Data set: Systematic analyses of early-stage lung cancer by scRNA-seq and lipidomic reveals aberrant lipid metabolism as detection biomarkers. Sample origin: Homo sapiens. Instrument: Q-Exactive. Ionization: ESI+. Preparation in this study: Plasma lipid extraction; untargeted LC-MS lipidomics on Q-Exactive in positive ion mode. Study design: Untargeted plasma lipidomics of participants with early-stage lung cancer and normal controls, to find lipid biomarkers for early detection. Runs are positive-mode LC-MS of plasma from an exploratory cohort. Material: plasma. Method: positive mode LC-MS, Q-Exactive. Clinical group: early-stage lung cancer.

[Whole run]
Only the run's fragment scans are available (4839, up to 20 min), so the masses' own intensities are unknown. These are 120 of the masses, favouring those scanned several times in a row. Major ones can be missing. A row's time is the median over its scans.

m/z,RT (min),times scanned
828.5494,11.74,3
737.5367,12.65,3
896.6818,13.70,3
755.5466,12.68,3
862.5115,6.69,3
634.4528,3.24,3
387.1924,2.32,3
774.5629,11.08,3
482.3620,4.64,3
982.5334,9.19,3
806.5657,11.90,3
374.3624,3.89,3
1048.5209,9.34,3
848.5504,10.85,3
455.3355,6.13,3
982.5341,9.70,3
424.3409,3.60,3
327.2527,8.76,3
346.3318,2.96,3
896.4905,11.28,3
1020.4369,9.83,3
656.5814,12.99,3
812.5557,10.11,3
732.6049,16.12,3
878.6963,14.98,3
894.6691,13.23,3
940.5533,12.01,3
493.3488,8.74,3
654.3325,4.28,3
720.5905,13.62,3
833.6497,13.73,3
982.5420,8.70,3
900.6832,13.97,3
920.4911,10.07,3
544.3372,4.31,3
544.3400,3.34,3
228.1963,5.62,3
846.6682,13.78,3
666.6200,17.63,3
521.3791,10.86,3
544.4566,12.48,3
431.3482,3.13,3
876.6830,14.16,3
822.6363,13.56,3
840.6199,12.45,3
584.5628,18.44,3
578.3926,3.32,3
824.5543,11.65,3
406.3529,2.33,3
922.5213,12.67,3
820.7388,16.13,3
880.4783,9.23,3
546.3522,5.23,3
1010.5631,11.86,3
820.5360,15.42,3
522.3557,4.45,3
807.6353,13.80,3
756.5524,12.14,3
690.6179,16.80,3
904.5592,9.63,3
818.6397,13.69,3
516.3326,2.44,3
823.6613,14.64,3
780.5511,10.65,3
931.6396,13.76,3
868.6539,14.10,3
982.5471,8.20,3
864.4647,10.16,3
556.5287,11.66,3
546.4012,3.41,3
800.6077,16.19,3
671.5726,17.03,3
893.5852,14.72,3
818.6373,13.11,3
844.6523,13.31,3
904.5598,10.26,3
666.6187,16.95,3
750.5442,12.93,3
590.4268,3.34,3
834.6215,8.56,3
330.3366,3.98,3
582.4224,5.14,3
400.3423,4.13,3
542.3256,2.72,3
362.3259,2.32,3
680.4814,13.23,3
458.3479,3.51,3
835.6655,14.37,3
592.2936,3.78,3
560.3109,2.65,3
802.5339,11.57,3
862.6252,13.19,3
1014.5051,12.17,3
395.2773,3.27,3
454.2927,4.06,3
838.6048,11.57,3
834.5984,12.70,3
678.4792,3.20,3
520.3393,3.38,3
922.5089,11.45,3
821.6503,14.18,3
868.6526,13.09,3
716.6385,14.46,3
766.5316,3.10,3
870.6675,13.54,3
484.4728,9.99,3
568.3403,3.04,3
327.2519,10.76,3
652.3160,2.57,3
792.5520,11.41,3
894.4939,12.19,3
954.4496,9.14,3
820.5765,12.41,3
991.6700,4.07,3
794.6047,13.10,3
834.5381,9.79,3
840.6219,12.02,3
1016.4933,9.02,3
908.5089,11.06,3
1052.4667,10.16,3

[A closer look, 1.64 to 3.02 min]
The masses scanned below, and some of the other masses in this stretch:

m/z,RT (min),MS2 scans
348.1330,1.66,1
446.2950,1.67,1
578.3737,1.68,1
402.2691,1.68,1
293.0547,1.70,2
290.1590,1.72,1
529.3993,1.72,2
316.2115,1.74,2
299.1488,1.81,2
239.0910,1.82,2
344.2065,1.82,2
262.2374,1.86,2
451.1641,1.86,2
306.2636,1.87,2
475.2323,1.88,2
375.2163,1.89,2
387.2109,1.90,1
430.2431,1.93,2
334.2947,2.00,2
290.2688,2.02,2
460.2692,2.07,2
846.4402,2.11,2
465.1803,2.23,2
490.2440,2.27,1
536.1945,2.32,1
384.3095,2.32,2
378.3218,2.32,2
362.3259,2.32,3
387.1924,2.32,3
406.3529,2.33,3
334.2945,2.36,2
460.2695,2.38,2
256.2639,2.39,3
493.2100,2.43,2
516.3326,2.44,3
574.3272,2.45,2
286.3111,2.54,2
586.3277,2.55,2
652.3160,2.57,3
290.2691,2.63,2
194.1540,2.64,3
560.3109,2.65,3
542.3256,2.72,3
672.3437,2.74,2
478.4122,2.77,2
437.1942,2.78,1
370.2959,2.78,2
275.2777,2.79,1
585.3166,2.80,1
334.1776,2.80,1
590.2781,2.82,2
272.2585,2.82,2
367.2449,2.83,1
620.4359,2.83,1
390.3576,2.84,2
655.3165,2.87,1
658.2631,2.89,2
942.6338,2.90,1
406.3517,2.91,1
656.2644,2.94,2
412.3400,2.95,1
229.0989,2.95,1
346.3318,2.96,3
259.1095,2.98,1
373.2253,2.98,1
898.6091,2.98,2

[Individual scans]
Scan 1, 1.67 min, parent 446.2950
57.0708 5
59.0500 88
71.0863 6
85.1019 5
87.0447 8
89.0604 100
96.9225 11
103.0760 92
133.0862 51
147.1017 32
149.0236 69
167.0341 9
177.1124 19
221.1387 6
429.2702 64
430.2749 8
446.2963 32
Likely nonaethylene glycol monomethyl ether, COCCOCCOCCOCCOCCOCCOCCOCCOCCO (C19H40O10, [M+NH4]+). Estimated probability 0.73.
Ranked candidates for C19H40O10 [M+NH4]+: 0.73 nonaethylene glycol monomethyl ether, COCCOCCOCCOCCOCCOCCOCCOCCOCCO | 0.27 none of these
Fragment ions: 446.2963 = C19H44NO10+ (precursor) | 429.2702 = C19H41O10+ (NH3 lost) | 221.1387 = C10H21O5+ | 177.1124 = C8H17O4+ | 167.0341 = C8H7O4+ | 149.0236 = C8H5O3+ | 147.1017 = C7H15O3+ (piece *CCOCCOCCOC) | 133.0862 = C6H13O3+ | 103.0760 = C5H11O2+ (piece *CCOCCOC) | 89.0604 = C4H9O2+ | 87.0447 = C4H7O2+ | 85.1019 = C6H13+ | 71.0863 = C5H11+ | 59.0500 = C3H7O+ | 57.0708 = C4H9+

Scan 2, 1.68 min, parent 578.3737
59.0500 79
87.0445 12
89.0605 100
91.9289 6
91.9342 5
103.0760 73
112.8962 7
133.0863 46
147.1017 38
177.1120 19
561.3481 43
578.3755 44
Likely COCCOCCOCCOCCOCCOCCOCCOCCOCCOCCOCCOCCO (C25H52O13, [M+NH4]+). Estimated probability 0.72.
Ranked candidates for C25H52O13 [M+NH4]+: 0.72 COCCOCCOCCOCCOCCOCCOCCOCCOCCOCCOCCOCCO | 0.28 none of these
Fragment ions: 578.3755 = C25H56NO13+ (precursor) | 561.3481 = C25H53O13+ (NH3 lost) | 177.1120 = C8H17O4+ | 147.1017 = C7H15O3+ (piece *CCOCCOCCOC) | 133.0863 = C6H13O3+ | 103.0760 = C5H11O2+ (piece *CCOCCOC) | 89.0605 = C4H9O2+ | 87.0445 = C4H7O2+ | 59.0500 = C3H7O+

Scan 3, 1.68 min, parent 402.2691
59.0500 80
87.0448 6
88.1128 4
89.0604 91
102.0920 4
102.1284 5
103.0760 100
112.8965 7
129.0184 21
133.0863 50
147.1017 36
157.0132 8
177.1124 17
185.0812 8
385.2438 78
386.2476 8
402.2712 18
[M+NH4]+ of C17H36O9; best candidate, uncertain: COCCOCCOCCOCCOCCOCCOCCOCCO. Estimated probability 0.69. Likely class: Organooxygen compounds.
Ranked candidates for C17H36O9 [M+NH4]+: 0.69 COCCOCCOCCOCCOCCOCCOCCOCCO | 0.31 none of these
Fragment ions: 402.2712 = C17H40NO9+ (precursor) | 385.2438 = C17H37O9+ (NH3 lost) | 185.0812 = C9H13O4+ | 177.1124 = C8H17O4+ | 157.0132 = C6H5O5+ | 147.1017 = C7H15O3+ | 133.0863 = C6H13O3+ | 129.0184 = C5H5O4+ | 103.0760 = C5H11O2+ | 89.0604 = C4H9O2+ | 87.0448 = C4H7O2+ | 59.0500 = C3H7O+

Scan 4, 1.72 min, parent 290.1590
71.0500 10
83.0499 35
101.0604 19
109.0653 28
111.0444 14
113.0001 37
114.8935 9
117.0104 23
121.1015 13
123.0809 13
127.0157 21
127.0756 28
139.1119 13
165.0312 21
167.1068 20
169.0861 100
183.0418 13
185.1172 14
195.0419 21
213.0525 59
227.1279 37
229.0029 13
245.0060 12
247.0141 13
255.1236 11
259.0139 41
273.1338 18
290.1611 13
Best ion formula, uncertain: C13H24NO6+. Estimated probability 0.70.
Fragment ions: 290.1611 = C13H24NO6+ (precursor) | 273.1338 = C13H21O6+ (NH3 lost) | 255.1236 = C13H19O5+ (H2O + NH3 lost) | 227.1279 = C12H19O4+ (CH5NO2 lost) | 185.1172 = C10H17O3+ | 169.0861 = C9H13O3+ | 167.1068 = C10H15O2+ | 139.1119 = C9H15O+ | 127.0756 = C7H11O2+ | 123.0809 = C8H11O+ | 121.1015 = C9H13+ | 111.0444 = C6H7O2+ | 109.0653 = C7H9O+ | 101.0604 = C5H9O2+ | 83.0499 = C5H7O+ | 71.0500 = C4H7O+

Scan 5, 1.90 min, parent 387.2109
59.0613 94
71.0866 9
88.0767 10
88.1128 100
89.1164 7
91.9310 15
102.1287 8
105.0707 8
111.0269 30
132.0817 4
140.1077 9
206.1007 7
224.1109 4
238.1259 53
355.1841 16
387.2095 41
Likely Sufentanil, CCC(=O)N(c1ccccc1)C1(COC)CCN(CCc2cccs2)CC1 (C22H30N2O2S, [M+H]+). Estimated probability 0.80.
Ranked candidates for C22H30N2O2S [M+H]+: 0.80 Sufentanil, CCC(=O)N(c1ccccc1)C1(COC)CCN(CCc2cccs2)CC1 | 0.06 CCC(=O)N(c1ccccc1)C1(COC)CCN(CCc2ccsc2)CC1 | 0.14 none of these
Fragment ions: 387.2095 = C22H31N2O2S+ (precursor) | 355.1841 = C21H27N2OS+ (CH4O lost) | 238.1259 = C13H20NOS+ (piece *C1(COC)CCN(CCc2cccs2)CC1) | 224.1109 = C12H18NOS+ | 206.1007 = C12H16NS+ | 140.1077 = C8H14NO+ | 132.0817 = C9H10N+ | 111.0269 = C6H7S+ (piece *CCc1cccs1) | 105.0707 = C8H9+ | 102.1287 = C6H16N+ | 88.1128 = C5H14N+ | 88.0767 = C4H10NO+ | 71.0866 = C5H11+ | 59.0613 = C2H7N2+

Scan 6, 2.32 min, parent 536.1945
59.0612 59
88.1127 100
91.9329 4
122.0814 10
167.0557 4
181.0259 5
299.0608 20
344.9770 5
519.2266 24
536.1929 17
Small ions: 122.0814 C4H12NO3+, 88.1127 C5H14N+, 59.0612 C2H7N2+. No confident formula. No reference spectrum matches.

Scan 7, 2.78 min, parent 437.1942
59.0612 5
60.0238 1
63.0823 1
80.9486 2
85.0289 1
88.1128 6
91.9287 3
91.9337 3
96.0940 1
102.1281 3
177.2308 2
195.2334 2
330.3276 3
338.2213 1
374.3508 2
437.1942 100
Best ion formula, uncertain: C24H30NaO6+. This scan alone may not settle the call.

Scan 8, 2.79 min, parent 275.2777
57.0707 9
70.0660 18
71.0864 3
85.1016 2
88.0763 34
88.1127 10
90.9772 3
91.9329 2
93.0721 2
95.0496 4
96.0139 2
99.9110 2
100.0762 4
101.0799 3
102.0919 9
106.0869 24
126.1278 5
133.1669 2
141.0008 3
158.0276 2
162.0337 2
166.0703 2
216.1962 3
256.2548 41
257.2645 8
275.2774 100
Small ions: 71.0864 C5H11+, 70.0660 C4H8N+, 57.0707 C4H9+. No confident formula. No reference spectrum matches.

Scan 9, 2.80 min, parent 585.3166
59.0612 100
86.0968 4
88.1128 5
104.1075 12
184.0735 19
Small ions: 104.1075 C5H14NO+, 88.1128 C5H14N+, 59.0612 C2H7N2+. No confident formula. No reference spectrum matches.

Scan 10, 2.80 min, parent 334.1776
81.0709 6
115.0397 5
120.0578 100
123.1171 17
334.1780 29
C16H29ClNO4+; most likely C16H28ClNO4 as [M+H]+. No structure assigned. Estimated probability 0.77.
Ranked candidates for C16H28ClNO4 [M+H]+: 0.14 CC1(C)CC(OC(=O)CCCC(=O)O)CC(C)(C)N1CCCl (in silico) | 0.86 none of these
Fragment ions: 334.1780 = C16H29ClNO4+ (precursor) | 123.1171 = C9H15+ | 120.0578 = C5H11ClN+ | 115.0397 = C5H7O3+ | 81.0709 = C6H9+

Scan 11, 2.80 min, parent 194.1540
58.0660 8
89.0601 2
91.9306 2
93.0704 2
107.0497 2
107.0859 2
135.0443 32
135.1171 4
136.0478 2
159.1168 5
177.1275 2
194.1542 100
C12H20NO+; most likely C12H19NO as [M+H]+. No structure assigned.

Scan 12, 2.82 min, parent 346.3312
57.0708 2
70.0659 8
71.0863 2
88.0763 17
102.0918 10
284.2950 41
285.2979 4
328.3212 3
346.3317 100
[M+H]+ of C20H43NO3; a weak lead is 2-[2-(2-hydroxyethoxy)ethyl-tetradecylamino]ethanol, CCCCCCCCCCCCCCN(CCO)CCOCCO or something close to it. Estimated probability 0.54.
Fragment ions: 346.3317 = C20H44NO3+ (precursor) | 328.3212 = C20H42NO2+ (H2O lost) | 284.2950 = C18H38NO+ (C2H6O2 lost) | 102.0918 = C5H12NO+ | 88.0763 = C4H10NO+ | 71.0863 = C5H11+ | 70.0659 = C4H8N+ | 57.0708 = C4H9+

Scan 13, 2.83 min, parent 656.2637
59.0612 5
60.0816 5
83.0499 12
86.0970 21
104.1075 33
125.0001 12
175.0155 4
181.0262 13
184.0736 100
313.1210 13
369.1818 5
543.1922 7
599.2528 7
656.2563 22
Small ions: 104.1075 C5H14NO+, 86.0970 C5H12N+. No confident formula. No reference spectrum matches.

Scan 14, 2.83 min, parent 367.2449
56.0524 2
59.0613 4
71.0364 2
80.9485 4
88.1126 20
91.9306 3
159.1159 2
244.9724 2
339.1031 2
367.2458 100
Ion formula C19H36NaO5+; adduct and structure open. Another ion of the same compound would help confirm this.

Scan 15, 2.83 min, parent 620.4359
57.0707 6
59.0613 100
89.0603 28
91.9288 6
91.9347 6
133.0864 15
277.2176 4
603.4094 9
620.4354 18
Ion formula C32H62NO10+; adduct and structure open. Some main peaks are unassigned, so the spectrum may be mixed.

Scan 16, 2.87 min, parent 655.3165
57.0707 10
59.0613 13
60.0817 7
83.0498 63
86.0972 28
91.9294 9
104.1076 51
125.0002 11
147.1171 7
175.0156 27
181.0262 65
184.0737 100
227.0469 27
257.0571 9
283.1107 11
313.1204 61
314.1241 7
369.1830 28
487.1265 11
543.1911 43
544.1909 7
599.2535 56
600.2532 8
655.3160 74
Small ions: 147.1171 C11H15+, 104.1076 C5H14NO+, 86.0972 C5H12N+, 60.0817 C3H10N+, 59.0613 C2H7N2+, 57.0707 C4H9+. Ranked ion formulas (unconfirmed): C40H44N2NaO5+ 0.14. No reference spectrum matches.

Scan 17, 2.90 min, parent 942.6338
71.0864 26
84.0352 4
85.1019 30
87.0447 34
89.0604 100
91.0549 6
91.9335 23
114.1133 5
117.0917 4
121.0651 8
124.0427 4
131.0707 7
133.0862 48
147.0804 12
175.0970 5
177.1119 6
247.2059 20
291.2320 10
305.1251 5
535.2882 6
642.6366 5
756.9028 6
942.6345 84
[M+NH4]+ of C47H88O17; a weak lead is CCCCCCCCCc1ccc(OCCOCCOCCOCCOCCOCCOCCOCCOCCOCCOCCOCCOCCOCCOCCOCCO)cc1 or something close to it. Estimated probability 0.52.
Ranked candidates for C47H88O17 [M+NH4]+: 0.37 CCCCCCCCCc1ccc(OCCOCCOCCOCCOCCOCCOCCOCCOCCOCCOCCOCCOCCOCCOCCOCCO)cc1 | 0.07 CCCCCCC(C)(C)c1ccc(OCCOCCOCCOCCOCCOCCOCCOCCOCCOCCOCCOCCOCCOCCOCCOCCO)cc1 | 0.06 CCCCCC(C)(CC)c1ccc(OCCOCCOCCOCCOCCOCCOCCOCCOCCOCCOCCOCCOCCOCCOCCOCCO)cc1 | 0.06 CCCC(C)(CC(C)C)c1ccc(OCCOCCOCCOCCOCCOCCOCCOCCOCCOCCOCCOCCOCCOCCOCCOCCO)cc1 | 0.44 none of these
Fragment ions: 942.6345 = C47H92NO17+ (precursor) | 305.1251 = C13H21O8+ | 291.2320 = C19H31O2+ | 247.2059 = C17H27O+ | 177.1119 = C8H17O4+ | 175.0970 = C8H15O4+ | 147.0804 = C10H11O+ | 133.0862 = C6H13O3+ | 131.0707 = C6H11O3+ | 121.0651 = C8H9O+ | 117.0917 = C6H13O2+ | 91.0549 = C7H7+ | 89.0604 = C4H9O2+ | 87.0447 = C4H7O2+ | 85.1019 = C6H13+ | 71.0864 = C5H11+

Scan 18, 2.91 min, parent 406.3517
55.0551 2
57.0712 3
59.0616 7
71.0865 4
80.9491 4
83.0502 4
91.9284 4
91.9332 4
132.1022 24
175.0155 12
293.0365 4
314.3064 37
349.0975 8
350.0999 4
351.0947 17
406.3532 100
Small ions: 83.0502 C5H7O+, 71.0865 C5H11+, 59.0616 C2H7N2+, 57.0712 C4H9+, 55.0551 C4H7+. No confident formula. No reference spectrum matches.

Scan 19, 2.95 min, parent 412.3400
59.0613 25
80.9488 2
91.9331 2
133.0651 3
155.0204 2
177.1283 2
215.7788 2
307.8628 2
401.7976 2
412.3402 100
Ion formula C22H47NNaO4+; adduct and structure open. Another ion of the same compound would help confirm this.

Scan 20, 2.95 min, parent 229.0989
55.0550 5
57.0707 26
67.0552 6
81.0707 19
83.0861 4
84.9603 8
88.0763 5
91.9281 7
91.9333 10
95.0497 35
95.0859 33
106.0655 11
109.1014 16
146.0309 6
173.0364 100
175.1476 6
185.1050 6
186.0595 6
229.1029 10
C11H18O3P+; most likely C11H17O3P as [M+H]+. No structure assigned. Estimated probability 0.82.
Ranked candidates for C11H17O3P [M+H]+: 0.10 (4-tert-butylphenoxy)-methylphosphinic acid, CC(C)(C)c1ccc(OP(C)(=O)O)cc1 | 0.05 [butoxy(methyl)phosphoryl]oxybenzene, CCCCOP(C)(=O)Oc1ccccc1 | 0.85 none of these
Fragment ions: 173.0364 = C7H10O3P+ (C4H8 lost) | 109.1014 = C8H13+ | 95.0859 = C7H11+ | 83.0861 = C6H11+ | 81.0707 = C6H9+ | 67.0552 = C5H7+ | 57.0707 = C4H9+ | 55.0550 = C4H7+

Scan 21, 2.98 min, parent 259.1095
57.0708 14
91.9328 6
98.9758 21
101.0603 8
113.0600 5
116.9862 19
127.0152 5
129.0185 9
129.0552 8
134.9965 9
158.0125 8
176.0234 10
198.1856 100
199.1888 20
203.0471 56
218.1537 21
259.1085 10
Best ion formula, uncertain: C12H20O4P+. Some main peaks are unassigned, so the spectrum may be mixed.

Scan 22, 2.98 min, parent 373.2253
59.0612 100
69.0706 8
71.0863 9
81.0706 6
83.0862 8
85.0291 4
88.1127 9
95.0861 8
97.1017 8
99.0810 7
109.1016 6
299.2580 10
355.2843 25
Best ion formula, uncertain: C18H34N2O4P+. Another ion of the same compound would help confirm this. Estimated probability 0.55.
Fragment ions: 109.1016 = C8H13+ | 99.0810 = C6H11O+ | 97.1017 = C7H13+ | 95.0861 = C7H11+ | 88.1127 = C5H14N+ | 83.0862 = C6H11+ | 81.0706 = C6H9+ | 71.0863 = C5H11+ | 69.0706 = C5H9+ | 59.0612 = C2H7N2+

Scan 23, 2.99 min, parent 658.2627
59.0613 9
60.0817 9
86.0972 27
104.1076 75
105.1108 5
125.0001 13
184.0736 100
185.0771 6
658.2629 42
Small ions: 104.1076 C5H14NO+, 86.0972 C5H12N+, 60.0817 C3H10N+, 59.0613 C2H7N2+. No confident formula. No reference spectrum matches.

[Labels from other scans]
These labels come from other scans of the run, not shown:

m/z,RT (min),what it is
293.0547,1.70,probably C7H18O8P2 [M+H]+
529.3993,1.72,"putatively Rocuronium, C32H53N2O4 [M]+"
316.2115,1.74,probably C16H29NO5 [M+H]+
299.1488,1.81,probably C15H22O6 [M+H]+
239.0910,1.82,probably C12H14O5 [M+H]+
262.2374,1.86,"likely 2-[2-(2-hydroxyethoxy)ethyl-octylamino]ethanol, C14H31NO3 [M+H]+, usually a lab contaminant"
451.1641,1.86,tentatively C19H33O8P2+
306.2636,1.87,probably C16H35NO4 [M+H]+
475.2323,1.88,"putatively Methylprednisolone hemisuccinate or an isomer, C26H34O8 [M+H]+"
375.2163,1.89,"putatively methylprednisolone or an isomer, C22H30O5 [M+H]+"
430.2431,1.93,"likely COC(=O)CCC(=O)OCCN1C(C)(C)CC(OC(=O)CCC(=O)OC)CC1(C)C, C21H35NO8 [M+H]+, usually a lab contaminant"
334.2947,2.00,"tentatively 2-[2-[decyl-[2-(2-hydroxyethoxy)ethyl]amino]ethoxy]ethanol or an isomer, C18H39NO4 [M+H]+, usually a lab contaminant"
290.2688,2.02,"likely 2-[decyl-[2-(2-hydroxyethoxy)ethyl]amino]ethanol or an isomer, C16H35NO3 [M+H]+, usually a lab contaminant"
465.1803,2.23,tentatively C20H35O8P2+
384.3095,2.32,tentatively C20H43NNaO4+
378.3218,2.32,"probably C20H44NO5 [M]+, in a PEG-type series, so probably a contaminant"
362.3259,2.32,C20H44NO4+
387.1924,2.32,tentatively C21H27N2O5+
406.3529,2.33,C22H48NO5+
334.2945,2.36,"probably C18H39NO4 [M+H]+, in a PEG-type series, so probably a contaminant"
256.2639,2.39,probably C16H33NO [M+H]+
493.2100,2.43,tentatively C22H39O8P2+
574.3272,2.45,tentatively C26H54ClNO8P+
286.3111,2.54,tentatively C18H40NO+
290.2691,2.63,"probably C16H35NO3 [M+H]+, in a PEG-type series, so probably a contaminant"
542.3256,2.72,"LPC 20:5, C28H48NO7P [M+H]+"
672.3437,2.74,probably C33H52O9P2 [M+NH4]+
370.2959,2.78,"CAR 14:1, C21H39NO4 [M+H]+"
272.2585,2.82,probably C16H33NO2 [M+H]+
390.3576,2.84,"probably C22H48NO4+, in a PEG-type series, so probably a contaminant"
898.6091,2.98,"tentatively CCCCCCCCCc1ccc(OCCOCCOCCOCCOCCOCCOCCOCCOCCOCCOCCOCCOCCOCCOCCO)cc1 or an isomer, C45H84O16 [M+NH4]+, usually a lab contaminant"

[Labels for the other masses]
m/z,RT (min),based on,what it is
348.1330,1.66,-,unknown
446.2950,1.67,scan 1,"likely nonaethylene glycol monomethyl ether, C19H40O10 [M+NH4]+, usually a lab contaminant"
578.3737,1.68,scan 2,"likely COCCOCCOCCOCCOCCOCCOCCOCCOCCOCCOCCOCCO, C25H52O13 [M+NH4]+, usually a lab contaminant"
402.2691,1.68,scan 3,"tentatively COCCOCCOCCOCCOCCOCCOCCOCCO, C17H36O9 [M+NH4]+, usually a lab contaminant"
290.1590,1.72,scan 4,tentatively C13H24NO6+
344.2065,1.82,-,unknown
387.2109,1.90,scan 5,"likely Sufentanil, C22H30N2O2S [M+H]+"
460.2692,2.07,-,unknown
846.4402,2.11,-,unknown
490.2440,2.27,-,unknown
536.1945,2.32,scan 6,unknown
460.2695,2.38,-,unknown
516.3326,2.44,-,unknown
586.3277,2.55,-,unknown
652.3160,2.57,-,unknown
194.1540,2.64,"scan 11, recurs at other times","probably C12H19NO [M+H]+ (perhaps background, or a peak's tail)"
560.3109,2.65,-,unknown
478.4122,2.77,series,"probably an ethoxylated polymer, one of a series with steps of C2H4O"
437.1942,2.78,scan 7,tentatively C24H30NaO6+
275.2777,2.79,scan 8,unknown
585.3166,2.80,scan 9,unknown
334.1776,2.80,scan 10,probably C16H28ClNO4 [M+H]+
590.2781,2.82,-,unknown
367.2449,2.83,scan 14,probably C19H36NaO5+
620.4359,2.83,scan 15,probably C32H62NO10+ (the spectrum may be mixed)
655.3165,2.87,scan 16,unknown
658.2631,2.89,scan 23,unknown
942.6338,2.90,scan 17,"tentatively CCCCCCCCCc1ccc(OCCOCCOCCOCCOCCOCCOCCOCCOCCOCCOCCOCCOCCOCCOCCOCCO)cc1 or an isomer, C47H88O17 [M+NH4]+, usually a lab contaminant"
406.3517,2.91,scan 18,unknown
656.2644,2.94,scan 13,unknown
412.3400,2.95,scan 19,probably C22H47NNaO4+
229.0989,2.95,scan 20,probably C11H17O3P [M+H]+
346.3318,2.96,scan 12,"tentatively 2-[2-(2-hydroxyethoxy)ethyl-tetradecylamino]ethanol or an isomer, C20H43NO3 [M+H]+, usually a lab contaminant"
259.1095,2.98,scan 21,tentatively C12H20O4P+ (the spectrum may be mixed)
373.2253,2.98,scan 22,tentatively C18H34N2O4P+